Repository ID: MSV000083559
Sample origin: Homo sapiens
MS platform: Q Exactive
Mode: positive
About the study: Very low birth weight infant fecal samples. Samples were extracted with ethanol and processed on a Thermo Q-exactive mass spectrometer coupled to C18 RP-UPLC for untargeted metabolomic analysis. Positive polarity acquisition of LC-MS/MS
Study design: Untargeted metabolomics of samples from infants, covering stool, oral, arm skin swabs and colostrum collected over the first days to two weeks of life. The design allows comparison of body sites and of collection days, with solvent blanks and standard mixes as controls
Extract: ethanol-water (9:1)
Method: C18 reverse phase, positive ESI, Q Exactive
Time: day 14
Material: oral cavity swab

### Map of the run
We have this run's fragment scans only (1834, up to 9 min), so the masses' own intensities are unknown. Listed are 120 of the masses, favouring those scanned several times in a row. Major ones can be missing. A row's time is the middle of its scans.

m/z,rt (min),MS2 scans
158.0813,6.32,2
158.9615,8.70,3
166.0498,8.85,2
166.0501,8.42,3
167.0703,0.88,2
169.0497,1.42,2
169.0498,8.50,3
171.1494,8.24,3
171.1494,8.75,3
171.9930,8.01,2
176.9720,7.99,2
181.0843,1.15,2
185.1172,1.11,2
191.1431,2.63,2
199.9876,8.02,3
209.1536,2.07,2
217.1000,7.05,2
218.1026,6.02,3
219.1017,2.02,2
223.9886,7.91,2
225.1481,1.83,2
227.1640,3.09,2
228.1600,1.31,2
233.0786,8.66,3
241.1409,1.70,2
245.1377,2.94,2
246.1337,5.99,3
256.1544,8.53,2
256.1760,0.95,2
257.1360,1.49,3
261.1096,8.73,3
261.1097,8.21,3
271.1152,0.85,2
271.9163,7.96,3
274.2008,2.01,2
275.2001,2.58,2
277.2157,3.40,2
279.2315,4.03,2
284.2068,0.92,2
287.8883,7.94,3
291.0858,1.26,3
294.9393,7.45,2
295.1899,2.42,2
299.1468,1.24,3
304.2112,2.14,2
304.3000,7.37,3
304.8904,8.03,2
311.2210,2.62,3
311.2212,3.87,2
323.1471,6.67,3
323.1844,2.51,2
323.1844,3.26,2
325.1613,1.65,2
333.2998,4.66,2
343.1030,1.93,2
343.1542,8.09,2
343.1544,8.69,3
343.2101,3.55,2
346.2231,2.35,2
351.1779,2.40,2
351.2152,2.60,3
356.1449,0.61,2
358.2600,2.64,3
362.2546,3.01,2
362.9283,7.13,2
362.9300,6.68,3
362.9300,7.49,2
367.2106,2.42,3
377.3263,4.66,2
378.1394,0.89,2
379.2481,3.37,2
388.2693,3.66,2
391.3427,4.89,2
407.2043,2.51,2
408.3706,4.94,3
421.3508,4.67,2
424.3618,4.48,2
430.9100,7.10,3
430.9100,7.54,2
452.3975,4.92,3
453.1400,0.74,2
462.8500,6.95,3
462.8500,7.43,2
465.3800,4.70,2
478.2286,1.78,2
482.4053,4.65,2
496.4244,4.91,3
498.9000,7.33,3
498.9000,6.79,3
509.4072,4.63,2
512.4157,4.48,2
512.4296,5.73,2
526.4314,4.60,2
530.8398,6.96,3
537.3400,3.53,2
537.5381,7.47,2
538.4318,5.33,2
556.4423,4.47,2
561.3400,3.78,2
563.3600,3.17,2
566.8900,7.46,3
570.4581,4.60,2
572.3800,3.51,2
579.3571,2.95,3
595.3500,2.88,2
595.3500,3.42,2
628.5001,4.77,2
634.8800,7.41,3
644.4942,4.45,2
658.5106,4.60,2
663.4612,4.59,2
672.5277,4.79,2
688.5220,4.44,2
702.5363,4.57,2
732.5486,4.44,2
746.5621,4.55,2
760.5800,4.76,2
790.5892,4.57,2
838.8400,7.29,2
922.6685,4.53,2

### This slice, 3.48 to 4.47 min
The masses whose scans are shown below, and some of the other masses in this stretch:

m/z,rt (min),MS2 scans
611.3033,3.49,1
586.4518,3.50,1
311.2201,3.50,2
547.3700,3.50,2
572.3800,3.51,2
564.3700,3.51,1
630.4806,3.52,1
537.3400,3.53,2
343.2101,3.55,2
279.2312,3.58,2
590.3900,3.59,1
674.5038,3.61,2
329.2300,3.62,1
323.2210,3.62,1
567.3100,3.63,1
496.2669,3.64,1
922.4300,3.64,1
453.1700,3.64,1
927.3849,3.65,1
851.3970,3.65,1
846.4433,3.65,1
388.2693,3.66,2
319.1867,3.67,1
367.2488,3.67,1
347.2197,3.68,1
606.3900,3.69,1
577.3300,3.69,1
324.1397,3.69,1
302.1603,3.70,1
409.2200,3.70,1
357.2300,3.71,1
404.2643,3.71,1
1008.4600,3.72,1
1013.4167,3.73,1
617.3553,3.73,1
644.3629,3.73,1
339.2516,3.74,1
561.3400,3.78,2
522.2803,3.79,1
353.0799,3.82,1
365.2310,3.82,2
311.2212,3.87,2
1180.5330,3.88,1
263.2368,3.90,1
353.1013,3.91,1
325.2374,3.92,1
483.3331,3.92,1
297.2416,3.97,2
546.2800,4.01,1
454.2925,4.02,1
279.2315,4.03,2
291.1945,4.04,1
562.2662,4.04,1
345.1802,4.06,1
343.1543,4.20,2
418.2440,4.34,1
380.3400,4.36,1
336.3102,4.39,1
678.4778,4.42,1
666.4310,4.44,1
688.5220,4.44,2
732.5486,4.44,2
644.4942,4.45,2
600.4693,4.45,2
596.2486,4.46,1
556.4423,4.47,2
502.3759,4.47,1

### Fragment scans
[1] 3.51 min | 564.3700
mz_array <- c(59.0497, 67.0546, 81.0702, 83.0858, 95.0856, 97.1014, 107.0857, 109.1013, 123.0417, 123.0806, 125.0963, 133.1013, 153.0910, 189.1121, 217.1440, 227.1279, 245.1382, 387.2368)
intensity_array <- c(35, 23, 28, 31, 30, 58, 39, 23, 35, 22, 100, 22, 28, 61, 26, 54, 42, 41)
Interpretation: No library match. No confident formula. Fragments with one fitting formula: 133.1013 C10H13+, 125.0963 C8H13O+, 123.0806 C8H11O+, 109.1013 C8H13+, 107.0857 C8H11+, 97.1014 C7H13+, 95.0856 C7H11+, 83.0858 C6H11+, 81.0702 C6H9+, 67.0546 C5H7+, 59.0497 C3H7O+.

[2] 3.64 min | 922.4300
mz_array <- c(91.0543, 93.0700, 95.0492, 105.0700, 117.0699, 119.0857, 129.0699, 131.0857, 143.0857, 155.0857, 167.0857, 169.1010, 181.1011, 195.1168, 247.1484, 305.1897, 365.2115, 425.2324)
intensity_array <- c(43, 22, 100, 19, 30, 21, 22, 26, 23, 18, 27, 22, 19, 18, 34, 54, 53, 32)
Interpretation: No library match. No confident formula. Fragments with one fitting formula: 169.1010 C13H13+, 155.0857 C12H11+, 143.0857 C11H11+, 131.0857 C10H11+, 129.0699 C10H9+, 119.0857 C9H11+, 117.0699 C9H9+, 105.0700 C8H9+, 93.0700 C7H9+, 91.0543 C7H7+. Often a marker: 91.0543 (benzyl or tropylium); isomers are possible.

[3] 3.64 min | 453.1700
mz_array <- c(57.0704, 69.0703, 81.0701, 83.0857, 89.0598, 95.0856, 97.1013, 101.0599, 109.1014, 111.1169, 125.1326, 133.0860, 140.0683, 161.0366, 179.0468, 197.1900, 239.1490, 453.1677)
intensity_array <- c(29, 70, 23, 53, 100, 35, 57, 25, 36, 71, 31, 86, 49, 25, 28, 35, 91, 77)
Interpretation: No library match. No confident formula. Fragments with one fitting formula: 125.1326 C9H17+, 111.1169 C8H15+, 109.1014 C8H13+, 101.0599 C5H9O2+, 97.1013 C7H13+, 95.0856 C7H11+, 89.0598 C4H9O2+, 83.0857 C6H11+, 81.0701 C6H9+, 69.0703 C5H9+, 57.0704 C4H9+. Often a marker: 89.0598 (polyethylene glycol unit); isomers are possible.

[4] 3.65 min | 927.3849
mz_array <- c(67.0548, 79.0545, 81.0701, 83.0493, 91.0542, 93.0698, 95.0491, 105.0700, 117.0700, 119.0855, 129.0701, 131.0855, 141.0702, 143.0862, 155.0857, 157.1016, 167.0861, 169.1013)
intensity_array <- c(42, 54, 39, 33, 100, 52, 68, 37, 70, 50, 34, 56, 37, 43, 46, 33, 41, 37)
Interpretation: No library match. No confident formula. Fragments with one fitting formula: 169.1013 C13H13+, 157.1016 C12H13+, 155.0857 C12H11+, 143.0862 C11H11+, 141.0702 C11H9+, 131.0855 C10H11+, 129.0701 C10H9+, 119.0855 C9H11+, 117.0700 C9H9+, 105.0700 C8H9+, 93.0698 C7H9+, 91.0542 C7H7+, 83.0493 C5H7O+, 81.0701 C6H9+, 79.0545 C6H7+, 67.0548 C5H7+. Often a marker: 91.0542 (benzyl or tropylium); isomers are possible.

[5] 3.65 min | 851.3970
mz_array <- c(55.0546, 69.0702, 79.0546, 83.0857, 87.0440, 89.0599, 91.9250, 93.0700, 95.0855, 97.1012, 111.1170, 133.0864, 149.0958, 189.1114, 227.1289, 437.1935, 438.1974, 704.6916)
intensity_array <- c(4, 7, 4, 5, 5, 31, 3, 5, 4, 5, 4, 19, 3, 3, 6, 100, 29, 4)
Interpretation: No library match. No confident formula. Fragments with one fitting formula: 133.0864 C6H13O3+, 89.0599 C4H9O2+, 87.0440 C4H7O2+, 69.0702 C5H9+. Often a marker: 133.0864 (polyethylene glycol unit), 89.0599 (polyethylene glycol unit); isomers are possible.

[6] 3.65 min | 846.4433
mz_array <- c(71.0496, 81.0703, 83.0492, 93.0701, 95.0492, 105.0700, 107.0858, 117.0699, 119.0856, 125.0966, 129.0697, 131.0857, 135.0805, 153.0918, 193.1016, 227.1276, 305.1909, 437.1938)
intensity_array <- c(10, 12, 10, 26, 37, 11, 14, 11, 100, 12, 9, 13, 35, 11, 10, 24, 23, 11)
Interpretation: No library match. No confident formula. Fragments with one fitting formula: 153.0918 C9H13O2+, 131.0857 C10H11+, 129.0697 C10H9+, 125.0966 C8H13O+, 119.0856 C9H11+, 117.0699 C9H9+, 107.0858 C8H11+, 105.0700 C8H9+, 93.0701 C7H9+, 81.0703 C6H9+, 71.0496 C4H7O+.

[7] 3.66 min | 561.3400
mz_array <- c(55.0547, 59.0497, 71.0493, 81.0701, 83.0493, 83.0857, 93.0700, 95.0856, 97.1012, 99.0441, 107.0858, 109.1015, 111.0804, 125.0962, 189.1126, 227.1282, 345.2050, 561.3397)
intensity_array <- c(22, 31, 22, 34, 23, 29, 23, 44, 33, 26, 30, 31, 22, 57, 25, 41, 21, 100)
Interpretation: Ion formula probably C30H50NaO8+. This ion alone may not settle the call. Estimated probability 0.70.
Assigned peaks: 561.3397 C30H50NaO8+ precursor | 227.1282 C12H19O4+ | 189.1126 C9H17O4+ | 125.0962 C8H13O+ | 111.0804 C7H11O+ | 109.1015 C8H13+ | 107.0858 C8H11+ | 99.0441 C5H7O2+ | 97.1012 C7H13+ | 95.0856 C7H11+ | 93.0700 C7H9+ | 83.0857 C6H11+ | 83.0493 C5H7O+ | 81.0701 C6H9+ | 71.0493 C4H7O+ | 59.0497 C3H7O+ | 55.0547 C4H7+

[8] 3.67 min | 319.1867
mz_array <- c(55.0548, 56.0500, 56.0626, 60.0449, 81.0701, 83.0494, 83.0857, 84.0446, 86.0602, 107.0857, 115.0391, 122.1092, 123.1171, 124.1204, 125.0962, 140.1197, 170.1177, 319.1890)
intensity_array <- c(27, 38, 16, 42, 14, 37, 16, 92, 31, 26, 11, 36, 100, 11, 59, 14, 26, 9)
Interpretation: Ion C17H28NaO4+, likely [M+Na]+ of C17H28O4; structure open. This scan alone may not settle the call. Estimated probability 0.75.
Assigned peaks: 319.1890 C17H28NaO4+ precursor | 125.0962 C8H13O+ | 123.1171 C9H15+ | 115.0391 C5H7O3+ | 107.0857 C8H11+ | 83.0857 C6H11+ | 83.0494 C5H7O+ | 81.0701 C6H9+ | 55.0548 C4H7+

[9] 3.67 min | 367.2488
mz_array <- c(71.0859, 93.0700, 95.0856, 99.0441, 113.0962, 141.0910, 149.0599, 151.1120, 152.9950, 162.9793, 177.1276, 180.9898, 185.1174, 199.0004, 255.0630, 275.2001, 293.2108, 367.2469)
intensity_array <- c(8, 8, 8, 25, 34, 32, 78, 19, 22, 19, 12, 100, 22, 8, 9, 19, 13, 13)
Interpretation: Ion C21H35O5+, likely [M+H]+ of C21H34O5; structure open. This scan alone may not settle the call. Estimated probability 0.77.
Assigned peaks: 367.2469 C21H35O5+ precursor | 293.2108 C18H29O3+ (C3H6O2 lost) | 275.2001 C18H27O2+ (C3H8O3 lost) | 185.1174 C10H17O3+ | 177.1276 C12H17O+ | 151.1120 C10H15O+ | 149.0599 C9H9O2+ | 141.0910 C8H13O2+ | 113.0962 C7H13O+ | 99.0441 C5H7O2+ | 95.0856 C7H11+ | 93.0700 C7H9+ | 71.0859 C5H11+

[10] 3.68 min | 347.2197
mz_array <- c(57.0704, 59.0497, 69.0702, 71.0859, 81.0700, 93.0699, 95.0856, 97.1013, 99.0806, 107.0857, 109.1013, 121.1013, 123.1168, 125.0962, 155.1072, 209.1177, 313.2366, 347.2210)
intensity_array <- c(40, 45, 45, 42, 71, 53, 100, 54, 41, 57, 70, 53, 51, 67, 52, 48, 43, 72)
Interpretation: Ion C19H32NaO4+, likely [M+Na]+ of C19H32O4; structure open. This scan alone may not settle the call. Estimated probability 0.73.
Assigned peaks: 347.2210 C19H32NaO4+ precursor | 209.1177 C12H17O3+ | 155.1072 C9H15O2+ | 125.0962 C8H13O+ | 123.1168 C9H15+ | 121.1013 C9H13+ | 109.1013 C8H13+ | 107.0857 C8H11+ | 99.0806 C6H11O+ | 97.1013 C7H13+ | 95.0856 C7H11+ | 93.0699 C7H9+ | 81.0700 C6H9+ | 71.0859 C5H11+ | 69.0702 C5H9+ | 59.0497 C3H7O+ | 57.0704 C4H9+

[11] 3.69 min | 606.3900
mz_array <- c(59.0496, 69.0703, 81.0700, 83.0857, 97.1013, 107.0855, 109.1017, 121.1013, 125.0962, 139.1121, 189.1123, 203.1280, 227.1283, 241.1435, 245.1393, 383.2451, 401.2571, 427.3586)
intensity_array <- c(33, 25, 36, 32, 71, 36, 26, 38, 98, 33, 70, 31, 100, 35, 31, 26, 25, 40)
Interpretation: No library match. Formula candidates: C34H57NO6P+, score 0.19. Fragments with one fitting formula: 139.1121 C9H15O+, 121.1013 C9H13+, 109.1017 C8H13+, 107.0855 C8H11+, 97.1013 C7H13+, 83.0857 C6H11+, 81.0700 C6H9+, 69.0703 C5H9+, 59.0496 C3H7O+.

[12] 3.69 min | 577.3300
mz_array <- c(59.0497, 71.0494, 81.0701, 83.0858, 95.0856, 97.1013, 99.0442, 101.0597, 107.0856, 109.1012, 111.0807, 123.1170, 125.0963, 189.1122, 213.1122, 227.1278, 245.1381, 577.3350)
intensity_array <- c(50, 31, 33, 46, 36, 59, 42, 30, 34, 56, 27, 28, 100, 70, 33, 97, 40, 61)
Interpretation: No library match. Formula candidates: C39H45O4+, score 0.30. Fragments with one fitting formula: 125.0963 C8H13O+, 123.1170 C9H15+, 111.0807 C7H11O+, 109.1012 C8H13+, 107.0856 C8H11+, 99.0442 C5H7O2+, 97.1013 C7H13+, 95.0856 C7H11+, 83.0858 C6H11+, 81.0701 C6H9+, 71.0494 C4H7O+, 59.0497 C3H7O+.

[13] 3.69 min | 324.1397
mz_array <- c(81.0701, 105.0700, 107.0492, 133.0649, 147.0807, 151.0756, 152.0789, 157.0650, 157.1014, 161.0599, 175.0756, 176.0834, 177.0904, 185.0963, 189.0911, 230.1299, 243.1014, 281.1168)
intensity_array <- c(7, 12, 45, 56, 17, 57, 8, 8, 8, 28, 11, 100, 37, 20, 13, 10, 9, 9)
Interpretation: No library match. No confident formula. Fragments with one fitting formula: 157.1014 C12H13+, 107.0492 C7H7O+, 105.0700 C8H9+, 81.0701 C6H9+.

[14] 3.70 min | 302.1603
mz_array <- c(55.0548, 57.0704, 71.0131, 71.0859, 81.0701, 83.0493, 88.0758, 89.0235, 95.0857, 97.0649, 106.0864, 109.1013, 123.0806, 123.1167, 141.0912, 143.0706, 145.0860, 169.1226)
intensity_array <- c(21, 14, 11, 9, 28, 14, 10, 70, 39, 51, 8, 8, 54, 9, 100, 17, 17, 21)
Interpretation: Ion formula probably C14H24NO6+. Estimated probability 0.78.
Assigned peaks: 169.1226 C10H17O2+ | 145.0860 C7H13O3+ | 143.0706 C7H11O3+ | 141.0912 C8H13O2+ | 123.1167 C9H15+ | 123.0806 C8H11O+ | 109.1013 C8H13+ | 97.0649 C6H9O+ | 95.0857 C7H11+ | 89.0235 C3H5O3+ | 83.0493 C5H7O+ | 81.0701 C6H9+ | 71.0859 C5H11+ | 71.0131 C3H3O2+ | 57.0704 C4H9+ | 55.0548 C4H7+

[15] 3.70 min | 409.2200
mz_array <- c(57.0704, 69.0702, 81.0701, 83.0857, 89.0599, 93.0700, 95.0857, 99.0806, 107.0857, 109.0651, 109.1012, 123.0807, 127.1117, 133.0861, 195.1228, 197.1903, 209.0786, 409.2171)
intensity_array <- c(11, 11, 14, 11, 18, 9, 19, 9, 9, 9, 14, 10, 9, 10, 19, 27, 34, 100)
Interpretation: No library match. Formula candidates: C20H34NaO7+, score 0.21. Fragments with one fitting formula: 133.0861 C6H13O3+, 123.0807 C8H11O+, 109.1012 C8H13+, 109.0651 C7H9O+, 107.0857 C8H11+, 99.0806 C6H11O+, 95.0857 C7H11+, 93.0700 C7H9+, 89.0599 C4H9O2+, 83.0857 C6H11+, 81.0701 C6H9+, 69.0702 C5H9+, 57.0704 C4H9+. Often a marker: 133.0861 (polyethylene glycol unit), 89.0599 (polyethylene glycol unit); isomers are possible.

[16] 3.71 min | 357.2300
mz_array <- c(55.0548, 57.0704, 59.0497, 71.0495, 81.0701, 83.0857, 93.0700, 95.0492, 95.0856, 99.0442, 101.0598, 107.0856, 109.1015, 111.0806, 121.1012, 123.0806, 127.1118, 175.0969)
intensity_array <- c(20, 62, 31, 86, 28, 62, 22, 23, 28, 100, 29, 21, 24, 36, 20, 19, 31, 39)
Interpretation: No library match. No confident formula. Fragments with one fitting formula: 123.0806 C8H11O+, 121.1012 C9H13+, 111.0806 C7H11O+, 109.1015 C8H13+, 107.0856 C8H11+, 99.0442 C5H7O2+, 95.0856 C7H11+, 95.0492 C6H7O+, 93.0700 C7H9+, 83.0857 C6H11+, 81.0701 C6H9+, 71.0495 C4H7O+, 59.0497 C3H7O+, 57.0704 C4H9+, 55.0548 C4H7+.

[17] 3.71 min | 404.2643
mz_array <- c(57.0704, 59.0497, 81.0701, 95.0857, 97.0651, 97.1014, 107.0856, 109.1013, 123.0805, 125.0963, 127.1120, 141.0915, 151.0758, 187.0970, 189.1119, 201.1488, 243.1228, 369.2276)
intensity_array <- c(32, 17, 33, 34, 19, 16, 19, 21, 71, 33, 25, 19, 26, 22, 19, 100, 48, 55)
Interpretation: Ion C20H38NO7+, likely [M+NH4]+ of C20H34O7; structure open. Estimated probability 0.79.
Assigned peaks: 369.2276 C20H33O6+ (H2O + NH3 lost) | 243.1228 C12H19O5+ | 201.1488 C11H21O3+ | 189.1119 C9H17O4+ | 187.0970 C9H15O4+ | 151.0758 C9H11O2+ | 141.0915 C8H13O2+ | 127.1120 C8H15O+ | 125.0963 C8H13O+ | 123.0805 C8H11O+ | 109.1013 C8H13+ | 107.0856 C8H11+ | 97.1014 C7H13+ | 97.0651 C6H9O+ | 95.0857 C7H11+ | 81.0701 C6H9+ | 59.0497 C3H7O+ | 57.0704 C4H9+

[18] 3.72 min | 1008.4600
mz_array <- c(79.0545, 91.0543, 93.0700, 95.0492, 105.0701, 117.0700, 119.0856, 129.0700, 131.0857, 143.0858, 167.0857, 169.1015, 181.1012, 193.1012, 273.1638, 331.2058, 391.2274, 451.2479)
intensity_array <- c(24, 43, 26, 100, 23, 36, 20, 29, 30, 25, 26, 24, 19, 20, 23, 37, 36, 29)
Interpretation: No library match. No confident formula. Fragments with one fitting formula: 169.1015 C13H13+, 143.0858 C11H11+, 131.0857 C10H11+, 129.0700 C10H9+, 119.0856 C9H11+, 117.0700 C9H9+, 105.0701 C8H9+, 95.0492 C6H7O+, 93.0700 C7H9+, 91.0543 C7H7+, 79.0545 C6H7+. Often a marker: 91.0543 (benzyl or tropylium); isomers are possible.

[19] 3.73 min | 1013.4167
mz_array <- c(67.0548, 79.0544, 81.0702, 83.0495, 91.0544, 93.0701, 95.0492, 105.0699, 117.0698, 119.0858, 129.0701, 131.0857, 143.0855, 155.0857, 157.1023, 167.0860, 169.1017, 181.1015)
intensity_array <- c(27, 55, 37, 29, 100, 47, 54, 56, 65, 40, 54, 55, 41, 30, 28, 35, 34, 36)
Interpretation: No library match. No confident formula. Fragments with one fitting formula: 169.1017 C13H13+, 155.0857 C12H11+, 143.0855 C11H11+, 131.0857 C10H11+, 129.0701 C10H9+, 119.0858 C9H11+, 117.0698 C9H9+, 105.0699 C8H9+, 93.0701 C7H9+, 91.0544 C7H7+, 83.0495 C5H7O+, 81.0702 C6H9+, 79.0544 C6H7+, 67.0548 C5H7+. Often a marker: 91.0544 (benzyl or tropylium); isomers are possible.

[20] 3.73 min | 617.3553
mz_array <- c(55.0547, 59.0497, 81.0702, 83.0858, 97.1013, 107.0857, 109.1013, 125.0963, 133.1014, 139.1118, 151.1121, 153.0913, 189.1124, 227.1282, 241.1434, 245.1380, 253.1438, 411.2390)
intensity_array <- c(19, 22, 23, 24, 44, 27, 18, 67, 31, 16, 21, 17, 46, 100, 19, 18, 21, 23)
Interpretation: Ion formula probably C31H53O12+.
Assigned peaks: 411.2390 C22H35O7+ | 253.1438 C14H21O4+ | 245.1380 C12H21O5+ | 241.1434 C13H21O4+ | 227.1282 C12H19O4+ | 189.1124 C9H17O4+ | 153.0913 C9H13O2+ | 151.1121 C10H15O+ | 139.1118 C9H15O+ | 133.1014 C10H13+ | 125.0963 C8H13O+ | 109.1013 C8H13+ | 107.0857 C8H11+ | 97.1013 C7H13+ | 83.0858 C6H11+ | 81.0702 C6H9+ | 59.0497 C3H7O+ | 55.0547 C4H7+

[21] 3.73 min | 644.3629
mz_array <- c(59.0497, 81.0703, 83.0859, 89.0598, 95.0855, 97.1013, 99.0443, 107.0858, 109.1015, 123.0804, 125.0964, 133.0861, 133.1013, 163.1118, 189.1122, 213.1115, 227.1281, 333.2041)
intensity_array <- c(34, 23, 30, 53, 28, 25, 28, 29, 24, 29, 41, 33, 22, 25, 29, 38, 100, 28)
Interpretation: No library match. Formula candidates: C32H54NO12+, score 0.43. Fragments with one fitting formula: 133.1013 C10H13+, 133.0861 C6H13O3+, 125.0964 C8H13O+, 109.1015 C8H13+, 107.0858 C8H11+, 99.0443 C5H7O2+, 97.1013 C7H13+, 95.0855 C7H11+, 89.0598 C4H9O2+, 83.0859 C6H11+, 81.0703 C6H9+, 59.0497 C3H7O+. Often a marker: 133.0861 (polyethylene glycol unit), 89.0598 (polyethylene glycol unit); isomers are possible.

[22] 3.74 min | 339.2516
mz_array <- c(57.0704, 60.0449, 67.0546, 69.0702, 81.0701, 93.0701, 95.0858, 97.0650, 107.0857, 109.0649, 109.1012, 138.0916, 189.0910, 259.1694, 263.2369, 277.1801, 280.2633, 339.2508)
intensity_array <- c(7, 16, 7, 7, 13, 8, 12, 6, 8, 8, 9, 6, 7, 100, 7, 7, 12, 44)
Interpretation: Ion C20H35O4+, likely [M+H]+ of C20H34O4; structure open. This scan alone may not settle the call. Estimated probability 0.75.
Assigned peaks: 339.2508 C20H35O4+ precursor | 277.1801 C17H25O3+ | 263.2369 C18H31O+ (C2H4O3 lost) | 259.1694 C17H23O2+ | 109.1012 C8H13+ | 109.0649 C7H9O+ | 107.0857 C8H11+ | 97.0650 C6H9O+ | 95.0858 C7H11+ | 93.0701 C7H9+ | 81.0701 C6H9+ | 69.0702 C5H9+ | 67.0546 C5H7+ | 57.0704 C4H9+

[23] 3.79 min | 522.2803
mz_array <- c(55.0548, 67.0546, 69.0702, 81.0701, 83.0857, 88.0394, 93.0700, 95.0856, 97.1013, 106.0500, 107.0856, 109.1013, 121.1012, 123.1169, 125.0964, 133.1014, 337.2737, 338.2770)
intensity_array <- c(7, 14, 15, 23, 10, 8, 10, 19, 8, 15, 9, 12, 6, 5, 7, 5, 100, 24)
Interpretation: Likely the lipid LPS 18:2 (C24H44NO9P, [M+H]+). Estimated probability 0.83.
Assigned peaks: 337.2737 C21H37O3+ | 133.1014 C10H13+ | 125.0964 C8H13O+ | 123.1169 C9H15+ | 121.1012 C9H13+ | 109.1013 C8H13+ | 107.0856 C8H11+ | 106.0500 C3H8NO3+ | 97.1013 C7H13+ | 95.0856 C7H11+ | 93.0700 C7H9+ | 88.0394 C3H6NO2+ | 83.0857 C6H11+ | 81.0701 C6H9+ | 69.0702 C5H9+ | 67.0546 C5H7+ | 55.0548 C4H7+

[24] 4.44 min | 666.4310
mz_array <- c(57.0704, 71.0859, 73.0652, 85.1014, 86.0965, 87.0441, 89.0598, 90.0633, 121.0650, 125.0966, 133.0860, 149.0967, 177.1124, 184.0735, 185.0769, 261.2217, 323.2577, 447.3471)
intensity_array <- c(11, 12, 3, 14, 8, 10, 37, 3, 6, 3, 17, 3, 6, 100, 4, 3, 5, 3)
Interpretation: A weak lead: PC 25:1;O2, C33H64NO10P, [M+H]+. Estimated probability 0.52.
Assigned peaks: 323.2577 C20H35O3+ | 184.0735 C5H15NO4P+ | 177.1124 C8H17O4+ | 133.0860 C6H13O3+ | 121.0650 C8H9O+ | 89.0598 C4H9O2+ | 87.0441 C4H7O2+ | 86.0965 C5H12N+ | 85.1014 C6H13+ | 71.0859 C5H11+ | 57.0704 C4H9+

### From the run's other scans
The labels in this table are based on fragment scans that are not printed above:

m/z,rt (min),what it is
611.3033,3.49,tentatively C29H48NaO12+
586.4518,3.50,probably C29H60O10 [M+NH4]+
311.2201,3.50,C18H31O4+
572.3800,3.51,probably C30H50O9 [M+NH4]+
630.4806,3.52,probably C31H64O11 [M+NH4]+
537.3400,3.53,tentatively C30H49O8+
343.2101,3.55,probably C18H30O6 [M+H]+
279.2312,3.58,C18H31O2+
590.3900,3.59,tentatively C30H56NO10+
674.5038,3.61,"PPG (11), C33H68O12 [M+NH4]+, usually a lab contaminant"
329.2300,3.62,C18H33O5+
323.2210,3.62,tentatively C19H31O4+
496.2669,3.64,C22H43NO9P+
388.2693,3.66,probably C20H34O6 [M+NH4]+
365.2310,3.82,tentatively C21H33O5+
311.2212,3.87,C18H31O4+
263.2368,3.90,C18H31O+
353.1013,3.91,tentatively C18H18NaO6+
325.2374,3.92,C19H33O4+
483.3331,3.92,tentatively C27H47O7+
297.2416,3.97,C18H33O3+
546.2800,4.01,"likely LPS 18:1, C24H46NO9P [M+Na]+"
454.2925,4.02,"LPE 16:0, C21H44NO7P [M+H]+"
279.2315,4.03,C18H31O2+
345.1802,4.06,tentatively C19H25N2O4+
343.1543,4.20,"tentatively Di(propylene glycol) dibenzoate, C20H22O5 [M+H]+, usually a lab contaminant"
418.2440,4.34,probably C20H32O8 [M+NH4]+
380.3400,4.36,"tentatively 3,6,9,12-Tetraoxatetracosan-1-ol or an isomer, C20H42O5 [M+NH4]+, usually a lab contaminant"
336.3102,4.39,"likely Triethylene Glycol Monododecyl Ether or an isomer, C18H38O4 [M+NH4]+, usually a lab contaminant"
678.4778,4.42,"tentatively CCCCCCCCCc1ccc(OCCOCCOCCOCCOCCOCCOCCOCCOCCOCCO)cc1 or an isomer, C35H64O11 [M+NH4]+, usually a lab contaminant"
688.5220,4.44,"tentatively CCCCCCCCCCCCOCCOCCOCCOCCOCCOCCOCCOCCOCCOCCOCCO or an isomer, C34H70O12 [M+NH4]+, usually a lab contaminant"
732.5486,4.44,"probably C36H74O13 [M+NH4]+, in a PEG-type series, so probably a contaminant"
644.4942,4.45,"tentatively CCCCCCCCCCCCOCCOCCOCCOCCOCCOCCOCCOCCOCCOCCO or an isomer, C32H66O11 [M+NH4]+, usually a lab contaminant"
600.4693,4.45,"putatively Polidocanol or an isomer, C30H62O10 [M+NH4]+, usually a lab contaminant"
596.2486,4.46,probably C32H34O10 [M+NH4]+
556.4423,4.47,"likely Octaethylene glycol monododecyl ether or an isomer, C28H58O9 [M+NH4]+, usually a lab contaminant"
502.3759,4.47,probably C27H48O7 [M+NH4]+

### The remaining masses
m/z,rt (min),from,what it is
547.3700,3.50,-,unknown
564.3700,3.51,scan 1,unknown
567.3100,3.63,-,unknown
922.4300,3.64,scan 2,unknown
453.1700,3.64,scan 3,unknown
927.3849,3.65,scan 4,unknown
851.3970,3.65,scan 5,unknown
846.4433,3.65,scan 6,unknown
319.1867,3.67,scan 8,probably C17H28O4 [M+Na]+
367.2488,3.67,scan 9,probably C21H34O5 [M+H]+
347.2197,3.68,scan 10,probably C19H32O4 [M+Na]+
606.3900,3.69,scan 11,unknown
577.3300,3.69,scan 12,unknown
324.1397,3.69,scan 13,unknown
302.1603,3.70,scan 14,tentatively C14H24NO6+
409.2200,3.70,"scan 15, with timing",probably [M+Na]+ of the molecule that gives 404.2643 (C20H34O7)
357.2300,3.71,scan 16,unknown
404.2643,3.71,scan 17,probably C20H34O7 [M+NH4]+
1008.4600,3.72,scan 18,unknown
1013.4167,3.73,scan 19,unknown
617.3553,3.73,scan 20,tentatively C31H53O12+
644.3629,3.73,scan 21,unknown
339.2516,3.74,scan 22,probably C20H34O4 [M+H]+
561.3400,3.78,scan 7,tentatively C30H50NaO8+
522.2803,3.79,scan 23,"likely LPS 18:2, C24H44NO9P [M+H]+"
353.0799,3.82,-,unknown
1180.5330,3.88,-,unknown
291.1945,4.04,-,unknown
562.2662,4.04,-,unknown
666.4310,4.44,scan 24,"tentatively PC 25:1;O2, C33H64NO10P [M+H]+"

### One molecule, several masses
- At 3.71 min, 2 masses probably come from one molecule, C20H34O7: 404.2643 [M+NH4]+ and 409.2200 [M+Na]+.